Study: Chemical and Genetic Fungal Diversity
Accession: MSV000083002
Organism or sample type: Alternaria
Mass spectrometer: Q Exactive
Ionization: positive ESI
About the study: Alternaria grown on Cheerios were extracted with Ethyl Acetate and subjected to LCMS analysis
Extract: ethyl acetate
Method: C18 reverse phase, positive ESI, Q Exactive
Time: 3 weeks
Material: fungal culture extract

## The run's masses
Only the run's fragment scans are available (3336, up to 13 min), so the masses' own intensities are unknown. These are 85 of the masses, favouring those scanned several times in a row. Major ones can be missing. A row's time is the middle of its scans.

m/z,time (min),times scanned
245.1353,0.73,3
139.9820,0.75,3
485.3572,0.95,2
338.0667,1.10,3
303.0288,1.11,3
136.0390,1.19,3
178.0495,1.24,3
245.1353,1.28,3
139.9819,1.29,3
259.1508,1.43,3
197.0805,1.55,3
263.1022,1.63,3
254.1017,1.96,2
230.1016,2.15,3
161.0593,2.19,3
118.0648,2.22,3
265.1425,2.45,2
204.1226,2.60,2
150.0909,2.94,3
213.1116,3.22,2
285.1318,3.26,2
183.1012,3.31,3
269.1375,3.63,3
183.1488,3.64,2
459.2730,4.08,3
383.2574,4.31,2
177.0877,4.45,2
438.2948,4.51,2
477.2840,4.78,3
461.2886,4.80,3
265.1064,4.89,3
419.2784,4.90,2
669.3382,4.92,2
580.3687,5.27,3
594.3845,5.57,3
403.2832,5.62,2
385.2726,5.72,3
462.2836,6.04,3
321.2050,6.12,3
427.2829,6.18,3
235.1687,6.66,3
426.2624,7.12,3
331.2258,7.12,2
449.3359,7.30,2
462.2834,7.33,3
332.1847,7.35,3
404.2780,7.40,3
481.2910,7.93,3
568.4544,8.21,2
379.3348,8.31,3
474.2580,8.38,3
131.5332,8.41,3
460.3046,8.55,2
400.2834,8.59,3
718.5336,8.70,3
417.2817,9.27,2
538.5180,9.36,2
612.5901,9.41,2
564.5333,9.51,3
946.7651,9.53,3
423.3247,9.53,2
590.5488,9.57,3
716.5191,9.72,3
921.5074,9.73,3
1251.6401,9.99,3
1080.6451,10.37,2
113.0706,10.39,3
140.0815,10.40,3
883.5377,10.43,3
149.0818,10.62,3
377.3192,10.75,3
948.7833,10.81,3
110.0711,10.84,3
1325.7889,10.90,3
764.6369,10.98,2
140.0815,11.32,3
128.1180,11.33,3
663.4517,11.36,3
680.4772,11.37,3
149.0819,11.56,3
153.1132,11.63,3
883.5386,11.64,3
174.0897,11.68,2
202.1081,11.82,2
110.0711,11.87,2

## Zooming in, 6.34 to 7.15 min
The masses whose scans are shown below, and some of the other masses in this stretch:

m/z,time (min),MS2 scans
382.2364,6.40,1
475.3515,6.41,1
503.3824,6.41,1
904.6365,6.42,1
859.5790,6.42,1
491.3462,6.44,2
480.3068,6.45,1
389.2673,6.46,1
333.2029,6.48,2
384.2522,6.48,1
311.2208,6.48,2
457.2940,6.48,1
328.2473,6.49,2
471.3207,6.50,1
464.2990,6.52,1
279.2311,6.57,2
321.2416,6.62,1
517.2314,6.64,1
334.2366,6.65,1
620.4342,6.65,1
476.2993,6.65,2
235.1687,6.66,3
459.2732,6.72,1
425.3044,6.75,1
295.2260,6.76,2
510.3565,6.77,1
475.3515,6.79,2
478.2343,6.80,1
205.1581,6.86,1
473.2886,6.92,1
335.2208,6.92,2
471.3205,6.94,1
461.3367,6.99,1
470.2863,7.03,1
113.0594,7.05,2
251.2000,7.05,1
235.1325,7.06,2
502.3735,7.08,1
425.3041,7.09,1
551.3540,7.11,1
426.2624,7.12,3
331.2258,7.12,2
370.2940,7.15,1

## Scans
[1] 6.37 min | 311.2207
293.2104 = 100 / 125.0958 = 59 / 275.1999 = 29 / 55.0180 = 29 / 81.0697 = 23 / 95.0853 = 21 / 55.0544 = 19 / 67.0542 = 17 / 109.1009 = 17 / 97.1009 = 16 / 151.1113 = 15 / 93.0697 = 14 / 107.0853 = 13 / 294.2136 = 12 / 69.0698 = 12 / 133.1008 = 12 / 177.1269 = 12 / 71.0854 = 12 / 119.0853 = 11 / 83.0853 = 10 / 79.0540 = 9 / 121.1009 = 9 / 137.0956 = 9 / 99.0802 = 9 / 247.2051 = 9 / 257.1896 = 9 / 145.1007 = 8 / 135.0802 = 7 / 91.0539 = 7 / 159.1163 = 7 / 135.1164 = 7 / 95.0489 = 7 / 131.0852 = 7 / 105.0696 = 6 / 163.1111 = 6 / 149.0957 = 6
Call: Composition C18H31O4+; not identified further.
Assigned peaks: 55.0180: C3H3O+ | 55.0544: C4H7+ | 67.0542: C5H7+ | 69.0698: C5H9+ | 71.0854: C5H11+ | 79.0540: C6H7+ | 81.0697: C6H9+ | 83.0853: C6H11+ | 91.0539: C7H7+ | 93.0697: C7H9+ | 95.0489: C6H7O+ | 95.0853: C7H11+ | 97.1009: C7H13+ | 99.0802: C6H11O+ | 105.0696: C8H9+ | 107.0853: C8H11+ | 109.1009: C8H13+ | 119.0853: C9H11+ | 121.1009: C9H13+ | 125.0958: C8H13O+ | 131.0852: C10H11+ | 133.1008: C10H13+ | 135.0802: C9H11O+ | 135.1164: C10H15+ | 137.0956: C9H13O+ | 145.1007: C11H13+ | 149.0957: C10H13O+ | 151.1113: C10H15O+ | 159.1163: C12H15+ | 163.1111: C11H15O+ | 177.1269: C12H17O+ | 247.2051: C17H27O+ (loss of CH2O2 + H2O) | 257.1896: C18H25O+ (loss of 3 H2O) | 275.1999: C18H27O2+ (loss of 2 H2O) | 293.2104: C18H29O3+ (loss of H2O)

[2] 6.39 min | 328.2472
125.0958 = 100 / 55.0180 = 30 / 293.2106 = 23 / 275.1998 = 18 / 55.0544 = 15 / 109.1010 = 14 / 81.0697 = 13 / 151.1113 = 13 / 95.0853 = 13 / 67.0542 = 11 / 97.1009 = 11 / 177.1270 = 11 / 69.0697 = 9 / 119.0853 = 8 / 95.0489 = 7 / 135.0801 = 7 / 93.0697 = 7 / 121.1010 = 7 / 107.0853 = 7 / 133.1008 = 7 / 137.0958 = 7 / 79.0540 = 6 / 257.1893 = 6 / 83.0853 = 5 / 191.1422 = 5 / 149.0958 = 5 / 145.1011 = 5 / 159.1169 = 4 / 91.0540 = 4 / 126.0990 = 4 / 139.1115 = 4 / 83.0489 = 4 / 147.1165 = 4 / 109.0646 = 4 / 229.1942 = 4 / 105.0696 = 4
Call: Composition C18H34NO4+; not identified further.
Assigned peaks: 55.0180: C3H3O+ | 55.0544: C4H7+ | 67.0542: C5H7+ | 69.0697: C5H9+ | 79.0540: C6H7+ | 81.0697: C6H9+ | 83.0489: C5H7O+ | 83.0853: C6H11+ | 91.0540: C7H7+ | 93.0697: C7H9+ | 95.0489: C6H7O+ | 95.0853: C7H11+ | 97.1009: C7H13+ | 107.0853: C8H11+ | 109.1010: C8H13+ | 119.0853: C9H11+ | 121.1010: C9H13+ | 125.0958: C8H13O+ | 133.1008: C10H13+ | 135.0801: C9H11O+ | 137.0958: C9H13O+ | 139.1115: C9H15O+ | 145.1011: C11H13+ | 147.1165: C11H15+ | 149.0958: C10H13O+ | 151.1113: C10H15O+ | 159.1169: C12H15+ | 177.1270: C12H17O+ | 257.1893: C18H25O+ | 275.1998: C18H27O2+ (loss of 2 H2O + NH3) | 293.2106: C18H29O3+ (loss of H2O + NH3)

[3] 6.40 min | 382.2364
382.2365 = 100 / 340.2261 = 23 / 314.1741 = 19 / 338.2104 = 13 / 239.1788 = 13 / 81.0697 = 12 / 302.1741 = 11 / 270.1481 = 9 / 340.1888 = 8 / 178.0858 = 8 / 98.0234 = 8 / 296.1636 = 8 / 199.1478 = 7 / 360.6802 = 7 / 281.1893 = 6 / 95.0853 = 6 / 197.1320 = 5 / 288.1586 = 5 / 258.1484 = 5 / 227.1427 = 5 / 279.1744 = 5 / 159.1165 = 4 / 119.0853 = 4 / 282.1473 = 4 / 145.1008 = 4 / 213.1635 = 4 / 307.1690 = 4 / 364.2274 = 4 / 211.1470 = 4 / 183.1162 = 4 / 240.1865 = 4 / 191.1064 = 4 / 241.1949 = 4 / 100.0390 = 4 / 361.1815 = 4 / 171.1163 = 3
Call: Composition C24H32NO3+; not identified further.
Assigned peaks: 81.0697: C6H9+ | 95.0853: C7H11+ | 98.0234: C4H4NO2+ | 100.0390: C4H6NO2+ | 119.0853: C9H11+ | 145.1008: C11H13+ | 159.1165: C12H15+ | 171.1163: C13H15+ | 178.0858: C10H12NO2+ | 183.1162: C14H15+ | 191.1064: C12H15O2+ | 197.1320: C15H17+ | 199.1478: C15H19+ | 211.1470: C16H19+ | 213.1635: C16H21+ | 227.1427: C16H19O+ | 239.1788: C18H23+ | 240.1865: C18H24+• | 241.1949: C18H25+ | 258.1484: C16H20NO2+ | 270.1481: C17H20NO2+ | 279.1744: C20H23O+ | 281.1893: C20H25O+ | 282.1473: C18H20NO2+ | 288.1586: C17H22NO3+ (loss of C7H10) | 296.1636: C19H22NO2+ (loss of C5H10O) | 302.1741: C18H24NO3+ (loss of C6H8) | 307.1690: C21H23O2+ (loss of C3H9NO) | 314.1741: C19H24NO3+ (loss of C5H8) | 338.2104: C22H28NO2+ (loss of C2H4O) | 340.1888: C21H26NO3+ (loss of C3H6) | 340.2261: C22H30NO2+ (loss of C2H2O) | 364.2274: C24H30NO2+ (loss of H2O) | 382.2365: precursor

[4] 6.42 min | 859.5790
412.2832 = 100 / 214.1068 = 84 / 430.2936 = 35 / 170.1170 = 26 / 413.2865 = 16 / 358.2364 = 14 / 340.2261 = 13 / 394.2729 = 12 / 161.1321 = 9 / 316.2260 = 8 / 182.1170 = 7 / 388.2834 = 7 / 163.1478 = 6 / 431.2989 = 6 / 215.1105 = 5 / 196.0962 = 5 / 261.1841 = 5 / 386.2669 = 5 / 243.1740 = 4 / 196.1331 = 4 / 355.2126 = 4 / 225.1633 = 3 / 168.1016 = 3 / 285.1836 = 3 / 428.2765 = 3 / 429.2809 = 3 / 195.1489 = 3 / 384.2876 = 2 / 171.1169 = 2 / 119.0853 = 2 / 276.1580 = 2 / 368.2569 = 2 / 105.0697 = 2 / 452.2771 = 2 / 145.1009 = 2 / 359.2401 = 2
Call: Composition C52H79N2O8+; not identified further. Another ion of the same compound would help confirm this.
Assigned peaks: 161.1321: C12H17+ | 163.1478: C12H19+ | 170.1170: C9H16NO2+ | 182.1170: C10H16NO2+ | 196.0962: C10H14NO3+ | 196.1331: C11H18NO2+ | 214.1068: C10H16NO4+ | 243.1740: C17H23O+ | 261.1841: C17H25O2+ | 316.2260: C20H30NO2+ | 340.2261: C22H30NO2+ | 358.2364: C22H32NO3+ | 386.2669: C24H36NO3+ | 388.2834: C24H38NO3+ | 394.2729: C26H36NO2+ | 412.2832: C26H38NO3+ | 430.2936: C26H40NO4+

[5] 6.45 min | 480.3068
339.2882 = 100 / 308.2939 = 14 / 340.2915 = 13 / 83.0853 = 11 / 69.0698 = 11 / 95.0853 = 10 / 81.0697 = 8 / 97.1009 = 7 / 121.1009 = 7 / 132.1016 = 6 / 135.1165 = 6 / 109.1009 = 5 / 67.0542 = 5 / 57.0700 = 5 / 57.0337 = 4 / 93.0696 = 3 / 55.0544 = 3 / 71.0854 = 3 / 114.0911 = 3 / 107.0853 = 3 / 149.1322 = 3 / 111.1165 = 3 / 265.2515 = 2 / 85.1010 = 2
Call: lysophosphatidylethanolamine; LPE 18:1; C23H46NO7P; [M+H]+.
Assigned peaks: 57.0337: C3H5O+ | 57.0700: C4H9+ | 67.0542: C5H7+ | 69.0698: C5H9+ | 81.0697: C6H9+ | 83.0853: C6H11+ | 95.0853: C7H11+ | 97.1009: C7H13+ | 109.1009: C8H13+ | 121.1009: C9H13+ | 132.1016: C6H14NO2+ | 135.1165: C10H15+ | 308.2939: C20H38NO+ | 339.2882: C21H39O3+

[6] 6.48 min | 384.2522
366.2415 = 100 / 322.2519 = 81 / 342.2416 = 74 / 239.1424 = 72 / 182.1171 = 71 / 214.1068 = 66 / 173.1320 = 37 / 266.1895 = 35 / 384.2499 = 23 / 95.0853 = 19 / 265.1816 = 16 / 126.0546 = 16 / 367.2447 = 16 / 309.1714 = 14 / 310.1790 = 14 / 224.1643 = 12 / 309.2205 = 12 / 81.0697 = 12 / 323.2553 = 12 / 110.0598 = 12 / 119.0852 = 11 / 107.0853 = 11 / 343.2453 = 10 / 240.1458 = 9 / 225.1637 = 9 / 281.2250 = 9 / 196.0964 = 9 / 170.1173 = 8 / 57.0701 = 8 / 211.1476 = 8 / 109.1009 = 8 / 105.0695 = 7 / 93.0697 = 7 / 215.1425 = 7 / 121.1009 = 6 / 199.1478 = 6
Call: Tentative composition C24H34NO3+.
Assigned peaks: 57.0701: C4H9+ | 81.0697: C6H9+ | 93.0697: C7H9+ | 95.0853: C7H11+ | 105.0695: C8H9+ | 107.0853: C8H11+ | 109.1009: C8H13+ | 110.0598: C6H8NO+ | 119.0852: C9H11+ | 121.1009: C9H13+ | 126.0546: C6H8NO2+ | 170.1173: C9H16NO2+ | 173.1320: C13H17+ | 182.1171: C10H16NO2+ | 196.0964: C10H14NO3+ | 199.1478: C15H19+ | 211.1476: C16H19+ | 215.1425: C15H19O+ | 224.1643: C13H22NO2+ | 225.1637: C17H21+ | 239.1424: C17H19O+ | 265.1816: C19H23N+• | 266.1895: C19H24N+ | 281.2250: C21H29+ | 309.1714: C20H23NO2+• | 309.2205: C22H29O+ (loss of C2H5NO2) | 310.1790: C20H24NO2+ (loss of C4H10O) | 322.2519: C23H32N+ (loss of CH2O3) | 342.2416: C22H32NO2+ (loss of C2H2O) | 366.2415: C24H32NO2+ (loss of H2O) | 384.2499: precursor

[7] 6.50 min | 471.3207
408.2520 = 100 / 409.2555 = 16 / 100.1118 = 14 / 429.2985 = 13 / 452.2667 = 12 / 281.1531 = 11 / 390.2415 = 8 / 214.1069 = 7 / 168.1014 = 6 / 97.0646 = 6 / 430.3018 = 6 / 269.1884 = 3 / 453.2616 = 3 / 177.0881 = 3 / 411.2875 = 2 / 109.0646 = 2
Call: Composition C28H43N2O4+; not identified further. Another ion of the same compound would help confirm this.
Assigned peaks: 97.0646: C6H9O+ | 100.1118: C6H14N+ | 168.1014: C9H14NO2+ | 214.1069: C10H16NO4+ | 281.1531: C19H21O2+ | 390.2415: C26H32NO2+ | 408.2520: C26H34NO3+ | 429.2985: C27H41O4+ (loss of CH2N2)

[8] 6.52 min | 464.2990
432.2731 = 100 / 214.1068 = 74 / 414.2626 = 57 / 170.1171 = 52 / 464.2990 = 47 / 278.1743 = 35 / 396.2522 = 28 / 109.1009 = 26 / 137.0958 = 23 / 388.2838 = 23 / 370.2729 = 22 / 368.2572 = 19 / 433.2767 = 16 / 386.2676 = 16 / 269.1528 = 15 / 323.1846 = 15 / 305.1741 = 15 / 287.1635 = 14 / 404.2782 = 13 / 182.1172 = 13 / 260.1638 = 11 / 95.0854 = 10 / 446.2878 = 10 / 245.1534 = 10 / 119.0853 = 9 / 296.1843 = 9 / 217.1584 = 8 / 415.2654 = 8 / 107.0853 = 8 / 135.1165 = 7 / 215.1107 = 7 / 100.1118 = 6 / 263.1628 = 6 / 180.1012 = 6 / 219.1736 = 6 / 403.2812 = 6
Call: Composition C26H42NO6+; not identified further.
Assigned peaks: 95.0854: C7H11+ | 100.1118: C6H14N+ | 107.0853: C8H11+ | 109.1009: C8H13+ | 119.0853: C9H11+ | 135.1165: C10H15+ | 137.0958: C9H13O+ | 170.1171: C9H16NO2+ | 180.1012: C10H14NO2+ | 182.1172: C10H16NO2+ | 214.1068: C10H16NO4+ | 217.1584: C15H21O+ | 219.1736: C15H23O+ | 245.1534: C16H21O2+ | 260.1638: C16H22NO2+ | 263.1628: C16H23O3+ | 278.1743: C16H24NO3+ | 287.1635: C18H23O3+ | 296.1843: C16H26NO4+ | 305.1741: C18H25O4+ | 323.1846: C18H27O5+ | 368.2572: C24H34NO2+ | 370.2729: C24H36NO2+ (loss of C2H6O4) | 386.2676: C24H36NO3+ (loss of C2H6O3) | 388.2838: C24H38NO3+ (loss of C2H4O3) | 396.2522: C25H34NO3+ | 404.2782: C24H38NO4+ (loss of C2H4O2) | 414.2626: C25H36NO4+ | 432.2731: C25H38NO5+ (loss of CH4O) | 446.2878: C26H40NO5+ (loss of H2O) | 464.2990: precursor

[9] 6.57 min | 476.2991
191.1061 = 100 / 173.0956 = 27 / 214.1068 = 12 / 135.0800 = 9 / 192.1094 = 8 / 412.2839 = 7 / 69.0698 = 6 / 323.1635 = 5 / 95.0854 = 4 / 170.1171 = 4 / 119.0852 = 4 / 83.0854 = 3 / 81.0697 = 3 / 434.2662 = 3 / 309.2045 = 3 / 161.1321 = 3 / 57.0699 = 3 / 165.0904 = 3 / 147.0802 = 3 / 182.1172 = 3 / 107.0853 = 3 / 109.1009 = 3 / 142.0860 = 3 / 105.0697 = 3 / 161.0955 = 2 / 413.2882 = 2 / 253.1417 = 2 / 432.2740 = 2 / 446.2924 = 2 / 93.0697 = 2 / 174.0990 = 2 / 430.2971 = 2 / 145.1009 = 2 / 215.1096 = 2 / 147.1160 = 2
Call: Composition C27H42NO6+; not identified further.
Assigned peaks: 69.0698: C5H9+ | 135.0800: C9H11O+ | 173.0956: C12H13O+ | 191.1061: C12H15O2+ | 214.1068: C10H16NO4+ | 412.2839: C26H38NO3+ (loss of CH2O2 + H2O)

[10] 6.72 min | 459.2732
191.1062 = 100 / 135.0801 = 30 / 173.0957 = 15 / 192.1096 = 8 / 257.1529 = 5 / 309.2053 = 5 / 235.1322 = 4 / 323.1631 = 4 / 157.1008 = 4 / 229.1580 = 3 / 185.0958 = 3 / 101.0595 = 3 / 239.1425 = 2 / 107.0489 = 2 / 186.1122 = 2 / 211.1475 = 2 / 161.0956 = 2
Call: Likely CCCCOCCOCC(O)COc1ccc(C(C)(C)c2ccc(OCC3CO3)cc2)cc1 (C27H38O6, [M+H]+). Class: Benzene and substituted derivatives.
Possible structures for C27H38O6 [M+H]+ (probability): CCCCOCCOCC(O)COc1ccc(C(C)(C)c2ccc(OCC3CO3)cc2)cc1, p=0.70 | not listed, p=0.30
Assigned peaks: 135.0801: C9H11O+ | 173.0957: C12H13O+ | 191.1062: C12H15O2+ (*C(C)(C)c1ccc(OCC2CO2)cc1) | 235.1322: C14H19O3+ | 257.1529: C17H21O2+ | 309.2053: C18H29O4+ (*C(C)(C)c1ccc(OCC(O)COCCOCCCC)cc1)

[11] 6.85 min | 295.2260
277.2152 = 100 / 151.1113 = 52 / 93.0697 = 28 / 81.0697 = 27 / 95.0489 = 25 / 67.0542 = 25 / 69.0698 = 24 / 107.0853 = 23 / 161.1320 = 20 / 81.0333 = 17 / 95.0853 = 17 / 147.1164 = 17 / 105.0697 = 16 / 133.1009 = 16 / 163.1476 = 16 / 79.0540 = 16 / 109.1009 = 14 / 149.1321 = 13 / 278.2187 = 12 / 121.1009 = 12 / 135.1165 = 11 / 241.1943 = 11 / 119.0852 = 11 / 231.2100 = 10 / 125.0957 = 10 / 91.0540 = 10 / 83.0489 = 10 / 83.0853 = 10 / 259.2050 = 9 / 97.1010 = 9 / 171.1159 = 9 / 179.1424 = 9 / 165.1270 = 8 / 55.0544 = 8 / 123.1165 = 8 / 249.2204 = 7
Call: Tentatively the lipid FA 18:3;O (C18H30O3, [M+H]+).
Assigned peaks: 55.0544: C4H7+ | 67.0542: C5H7+ | 69.0698: C5H9+ | 79.0540: C6H7+ | 81.0333: C5H5O+ | 81.0697: C6H9+ | 83.0489: C5H7O+ | 83.0853: C6H11+ | 91.0540: C7H7+ | 93.0697: C7H9+ | 95.0489: C6H7O+ | 95.0853: C7H11+ | 97.1010: C7H13+ | 105.0697: C8H9+ | 107.0853: C8H11+ | 109.1009: C8H13+ | 119.0852: C9H11+ | 121.1009: C9H13+ | 123.1165: C9H15+ | 125.0957: C8H13O+ | 133.1009: C10H13+ | 135.1165: C10H15+ | 147.1164: C11H15+ | 149.1321: C11H17+ | 151.1113: C10H15O+ | 161.1320: C12H17+ | 163.1476: C12H19+ | 165.1270: C11H17O+ | 179.1424: C12H19O+ | 231.2100: C17H27+ (loss of CH2O2 + H2O) | 241.1943: C18H25+ (loss of 3 H2O) | 249.2204: C17H29O+ (loss of CH2O2) | 259.2050: C18H27O+ (loss of 2 H2O) | 277.2152: C18H29O2+ (loss of H2O)

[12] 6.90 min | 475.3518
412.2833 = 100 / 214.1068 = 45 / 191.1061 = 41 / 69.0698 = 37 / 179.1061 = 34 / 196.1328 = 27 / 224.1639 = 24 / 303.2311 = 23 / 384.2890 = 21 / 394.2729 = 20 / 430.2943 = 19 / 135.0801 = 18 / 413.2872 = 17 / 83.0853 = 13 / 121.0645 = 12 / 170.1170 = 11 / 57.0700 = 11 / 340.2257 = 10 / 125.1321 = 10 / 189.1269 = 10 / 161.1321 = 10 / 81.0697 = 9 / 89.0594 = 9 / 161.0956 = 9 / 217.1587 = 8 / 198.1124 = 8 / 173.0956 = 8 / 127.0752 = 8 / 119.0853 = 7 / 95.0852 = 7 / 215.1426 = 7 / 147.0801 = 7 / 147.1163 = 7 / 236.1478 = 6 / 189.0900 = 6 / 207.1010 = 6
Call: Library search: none. Candidate ion formulas, none certain: C28H47N2O4+, score 0.77. The first would be C28H46N2O4 as [M+H]+. Assuming C28H47N2O4+: assigned product ions: 430.2943 C26H40NO4+, 412.2833 C26H38NO3+, 394.2729 C26H36NO2+, 384.2890 C25H38NO2+, 303.2311 C20H31O2+, 224.1639 C13H22NO2+, 217.1587 C15H21O+, 215.1426 C15H19O+, 214.1068 C10H16NO4+, 207.1010 C12H15O3+, 198.1124 C10H16NO3+, 196.1328 C11H18NO2+, 191.1061 C12H15O2+, 189.1269 C13H17O+, 189.0900 C12H13O2+, 179.1061 C11H15O2+, 173.0956 C12H13O+, 170.1170 C9H16NO2+, 161.1321 C12H17+, 161.0956 C11H13O+, 147.1163 C11H15+, 147.0801 C10H11O+, 135.0801 C9H11O+, 127.0752 C7H11O2+, 125.1321 C9H17+, 121.0645 C8H9O+, 119.0853 C9H11+, 95.0852 C7H11+, 83.0853 C6H11+, 81.0697 C6H9+, 69.0698 C5H9+, 57.0700 C4H9+. Precursor loses C2H7N to 430.2943, C3H9NO2 to 384.2890.

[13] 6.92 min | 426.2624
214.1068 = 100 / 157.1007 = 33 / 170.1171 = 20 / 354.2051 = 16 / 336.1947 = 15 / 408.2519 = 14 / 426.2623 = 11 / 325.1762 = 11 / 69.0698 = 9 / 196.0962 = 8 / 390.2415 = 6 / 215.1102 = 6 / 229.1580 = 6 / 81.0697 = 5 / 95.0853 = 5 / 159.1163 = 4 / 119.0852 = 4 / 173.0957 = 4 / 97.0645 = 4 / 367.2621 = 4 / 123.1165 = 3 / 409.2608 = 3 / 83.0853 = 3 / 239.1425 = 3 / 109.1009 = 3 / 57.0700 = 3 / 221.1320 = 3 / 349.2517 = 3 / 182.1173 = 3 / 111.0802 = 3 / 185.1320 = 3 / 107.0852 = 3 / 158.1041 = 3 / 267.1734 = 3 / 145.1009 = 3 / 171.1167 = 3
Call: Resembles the [M+H]+ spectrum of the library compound (CCC(C)c1c(O)c(C(=O)C2C3C(C)CC(C)CC3C=CC2C2(C)OC2C)c(O)n1C, m/z 430.2952); the precursor differs by -H4. So [M+H]+ of C26H35NO4. The formula is firmer than the structure.
Assigned peaks: 57.0700: C4H9+ | 69.0698: C5H9+ | 81.0697: C6H9+ | 95.0853: C7H11+ | 97.0645: C6H9O+ | 107.0852: C8H11+ | 109.1009: C8H13+ | 119.0852: C9H11+ | 145.1009: C11H13+ | 157.1007: C12H13+ | 159.1163: C12H15+ | 170.1171: C9H16NO2+ | 171.1167: C13H15+ | 182.1173: C10H16NO2+ | 196.0962: C10H14NO3+ | 214.1068: C10H16NO4+ | 221.1320: C17H17+ | 239.1425: C17H19O+ | 336.1947: C22H26NO2+ (loss of C4H10O2) | 354.2051: C22H28NO3+ (loss of C4H8O) | 390.2415: C26H32NO2+ (loss of 2 H2O) | 408.2519: C26H34NO3+ (loss of H2O) | 426.2623: precursor

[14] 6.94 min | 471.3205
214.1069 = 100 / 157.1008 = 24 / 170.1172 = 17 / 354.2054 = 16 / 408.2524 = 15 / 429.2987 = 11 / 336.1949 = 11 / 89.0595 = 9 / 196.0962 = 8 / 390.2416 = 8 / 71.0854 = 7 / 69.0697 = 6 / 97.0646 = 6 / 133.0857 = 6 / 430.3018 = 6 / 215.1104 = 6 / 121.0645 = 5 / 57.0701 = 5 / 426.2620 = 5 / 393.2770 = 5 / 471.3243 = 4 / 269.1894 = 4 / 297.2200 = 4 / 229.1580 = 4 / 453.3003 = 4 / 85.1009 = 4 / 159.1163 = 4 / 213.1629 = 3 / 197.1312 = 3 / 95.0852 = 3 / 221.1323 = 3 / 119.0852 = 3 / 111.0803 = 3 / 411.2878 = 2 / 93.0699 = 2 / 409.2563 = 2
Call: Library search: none. Candidate ion formulas, none certain: C28H43N2O4+, score 0.68. Assuming C28H43N2O4+: fragments: 429.2987 C27H41O4+, 426.2620 C26H36NO4+, 408.2524 C26H34NO3+, 393.2770 C27H37O2+, 390.2416 C26H32NO2+, 354.2054 C22H28NO3+, 297.2200 C21H29O+, 269.1894 C19H25O+, 229.1580 C16H21O+, 214.1069 C10H16NO4+, 196.0962 C10H14NO3+, 170.1172 C9H16NO2+, 157.1008 C12H13+, 121.0645 C8H9O+, 97.0646 C6H9O+, 71.0854 C5H11+, 69.0697 C5H9+, 57.0701 C4H9+.

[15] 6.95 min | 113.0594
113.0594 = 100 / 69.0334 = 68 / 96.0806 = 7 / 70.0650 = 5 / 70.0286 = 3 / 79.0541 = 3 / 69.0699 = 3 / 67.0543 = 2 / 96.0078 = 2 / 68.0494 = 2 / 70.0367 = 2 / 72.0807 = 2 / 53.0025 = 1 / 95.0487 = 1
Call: Tentatively (Hydroxyethyl)methacrylate, C=C(C)C(=O)OCCO (C6H10O3, [M+H-H2O]+).
Possible structures for C6H10O3 [M+H-H2O]+ (probability): (Hydroxyethyl)methacrylate, C=C(C)C(=O)OCCO, p=0.67 | not listed, p=0.33
Assigned peaks: 69.0334: C4H5O+ (loss of C2H4O) | 69.0699: C5H9+ (loss of CO2) | 113.0594: precursor

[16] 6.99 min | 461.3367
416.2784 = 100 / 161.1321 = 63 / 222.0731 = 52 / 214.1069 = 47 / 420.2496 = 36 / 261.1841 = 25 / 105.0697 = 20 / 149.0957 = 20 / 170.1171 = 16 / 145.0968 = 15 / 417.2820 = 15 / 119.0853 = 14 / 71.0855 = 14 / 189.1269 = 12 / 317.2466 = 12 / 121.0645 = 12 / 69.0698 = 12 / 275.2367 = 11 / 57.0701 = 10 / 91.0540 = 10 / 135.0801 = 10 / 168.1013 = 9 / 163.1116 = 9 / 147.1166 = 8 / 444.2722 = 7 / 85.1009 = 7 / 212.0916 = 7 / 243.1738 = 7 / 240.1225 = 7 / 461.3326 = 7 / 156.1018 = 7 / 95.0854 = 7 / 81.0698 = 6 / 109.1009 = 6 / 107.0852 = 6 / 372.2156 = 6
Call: Tentative composition C27H45N2O4+.
Assigned peaks: 57.0701: C4H9+ | 69.0698: C5H9+ | 71.0855: C5H11+ | 81.0698: C6H9+ | 85.1009: C6H13+ | 91.0540: C7H7+ | 95.0854: C7H11+ | 105.0697: C8H9+ | 107.0852: C8H11+ | 109.1009: C8H13+ | 119.0853: C9H11+ | 121.0645: C8H9O+ | 135.0801: C9H11O+ | 145.0968: C6H13N2O2+ | 147.1166: C11H15+ | 149.0957: C10H13O+ | 156.1018: C8H14NO2+ | 161.1321: C12H17+ | 163.1116: C11H15O+ | 168.1013: C9H14NO2+ | 170.1171: C9H16NO2+ | 189.1269: C13H17O+ | 212.0916: C10H14NO4+ | 214.1069: C10H16NO4+ | 240.1225: C12H18NO4+ | 243.1738: C17H23O+ | 261.1841: C17H25O2+ | 275.2367: C19H31O+ | 317.2466: C21H33O2+ | 416.2784: C25H38NO4+ (loss of C2H7N) | 461.3326: precursor

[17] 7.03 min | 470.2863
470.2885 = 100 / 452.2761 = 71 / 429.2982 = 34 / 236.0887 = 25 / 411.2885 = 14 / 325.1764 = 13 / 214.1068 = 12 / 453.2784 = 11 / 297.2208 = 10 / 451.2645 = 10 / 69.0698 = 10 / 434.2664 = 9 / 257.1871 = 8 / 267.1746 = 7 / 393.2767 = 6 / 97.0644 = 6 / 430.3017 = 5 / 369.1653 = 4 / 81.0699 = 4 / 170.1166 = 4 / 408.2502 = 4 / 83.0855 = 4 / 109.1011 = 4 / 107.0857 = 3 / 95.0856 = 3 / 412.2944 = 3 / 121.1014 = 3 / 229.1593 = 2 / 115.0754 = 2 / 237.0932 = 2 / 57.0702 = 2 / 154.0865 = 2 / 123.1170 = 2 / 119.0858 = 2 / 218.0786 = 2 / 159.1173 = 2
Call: Ion C26H41NNaO5+, likely [M+Na]+ of C26H41NO5; structure open.
Assigned peaks: 69.0698: C5H9+ | 81.0699: C6H9+ | 83.0855: C6H11+ | 95.0856: C7H11+ | 97.0644: C6H9O+ | 107.0857: C8H11+ | 109.1011: C8H13+ | 170.1166: C9H16NO2+ | 214.1068: C10H16NO4+ | 236.0887: C10H15NNaO4+ | 257.1871: C16H26NaO+ | 267.1746: C19H23O+ | 297.2208: C21H29O+ | 325.1764: C19H26NaO3+ | 369.1653: C20H26NaO5+ | 393.2767: C25H38NaO2+ (loss of CH3NO3) | 408.2502: C24H35NNaO3+ (loss of C2H6O2) | 452.2761: C26H39NNaO4+ (loss of H2O) | 470.2885: precursor

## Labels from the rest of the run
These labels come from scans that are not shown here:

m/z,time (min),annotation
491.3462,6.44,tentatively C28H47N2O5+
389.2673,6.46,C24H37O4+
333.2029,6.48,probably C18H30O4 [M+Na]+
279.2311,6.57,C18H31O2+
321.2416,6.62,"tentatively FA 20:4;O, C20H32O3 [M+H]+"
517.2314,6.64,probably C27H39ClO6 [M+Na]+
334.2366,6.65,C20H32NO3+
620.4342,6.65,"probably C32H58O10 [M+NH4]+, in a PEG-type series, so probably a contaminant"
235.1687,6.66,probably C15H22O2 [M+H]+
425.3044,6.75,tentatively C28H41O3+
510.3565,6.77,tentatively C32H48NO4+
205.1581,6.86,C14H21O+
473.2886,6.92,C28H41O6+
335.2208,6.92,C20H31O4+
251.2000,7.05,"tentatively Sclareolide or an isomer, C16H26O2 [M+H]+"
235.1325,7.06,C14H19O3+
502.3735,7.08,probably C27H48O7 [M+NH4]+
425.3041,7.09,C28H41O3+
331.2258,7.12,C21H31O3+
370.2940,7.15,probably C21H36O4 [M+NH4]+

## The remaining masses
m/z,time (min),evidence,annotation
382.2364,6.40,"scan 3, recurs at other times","C24H32NO3+ (perhaps background, or a peak's tail)"
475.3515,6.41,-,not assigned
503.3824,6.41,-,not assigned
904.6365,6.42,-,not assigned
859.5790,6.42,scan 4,probably C52H79N2O8+
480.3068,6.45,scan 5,"LPE 18:1, C23H46NO7P [M+H]+"
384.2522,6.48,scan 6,tentatively C24H34NO3+
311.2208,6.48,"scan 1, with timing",probably [M+H]+ of the molecule that gives 333.2029 (C18H30O4)
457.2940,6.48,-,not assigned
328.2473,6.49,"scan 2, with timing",probably [M+NH4]+ of the molecule that gives 333.2029 (C18H30O4)
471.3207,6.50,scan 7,probably C28H43N2O4+
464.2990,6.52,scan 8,C26H42NO6+
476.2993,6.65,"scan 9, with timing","probably [M+NH4]+ of the molecule that gives 459.2732 (C27H38O6), usually a lab contaminant"
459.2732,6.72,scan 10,"likely CCCCOCCOCC(O)COc1ccc(C(C)(C)c2ccc(OCC3CO3)cc2)cc1, C27H38O6 [M+H]+, usually a lab contaminant"
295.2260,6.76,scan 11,"tentatively FA 18:3;O, C18H30O3 [M+H]+"
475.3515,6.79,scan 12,not assigned
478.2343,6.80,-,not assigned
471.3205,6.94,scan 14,not assigned
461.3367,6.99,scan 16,tentatively C27H45N2O4+
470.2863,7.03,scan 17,probably C26H41NO5 [M+Na]+
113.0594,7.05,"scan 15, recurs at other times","tentatively (Hydroxyethyl)methacrylate, C6H10O3 [M+H-H2O]+, usually a lab contaminant (perhaps background, or a peak's tail)"
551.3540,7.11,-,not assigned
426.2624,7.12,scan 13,probably C26H35NO4 [M+H]+

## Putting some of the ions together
- At 6.48 min, 3 masses probably come from one molecule, C18H30O4: 333.2029 [M+Na]+, 311.2208 [M+H]+ and 328.2473 [M+NH4]+.
- At 6.72 min, 2 masses probably come from one molecule, likely CCCCOCCOCC(O)COc1ccc(C(C)(C)c2ccc(OCC3CO3)cc2)cc1 (C27H38O6), usually a lab contaminant: 459.2732 [M+H]+ and 476.2993 [M+NH4]+.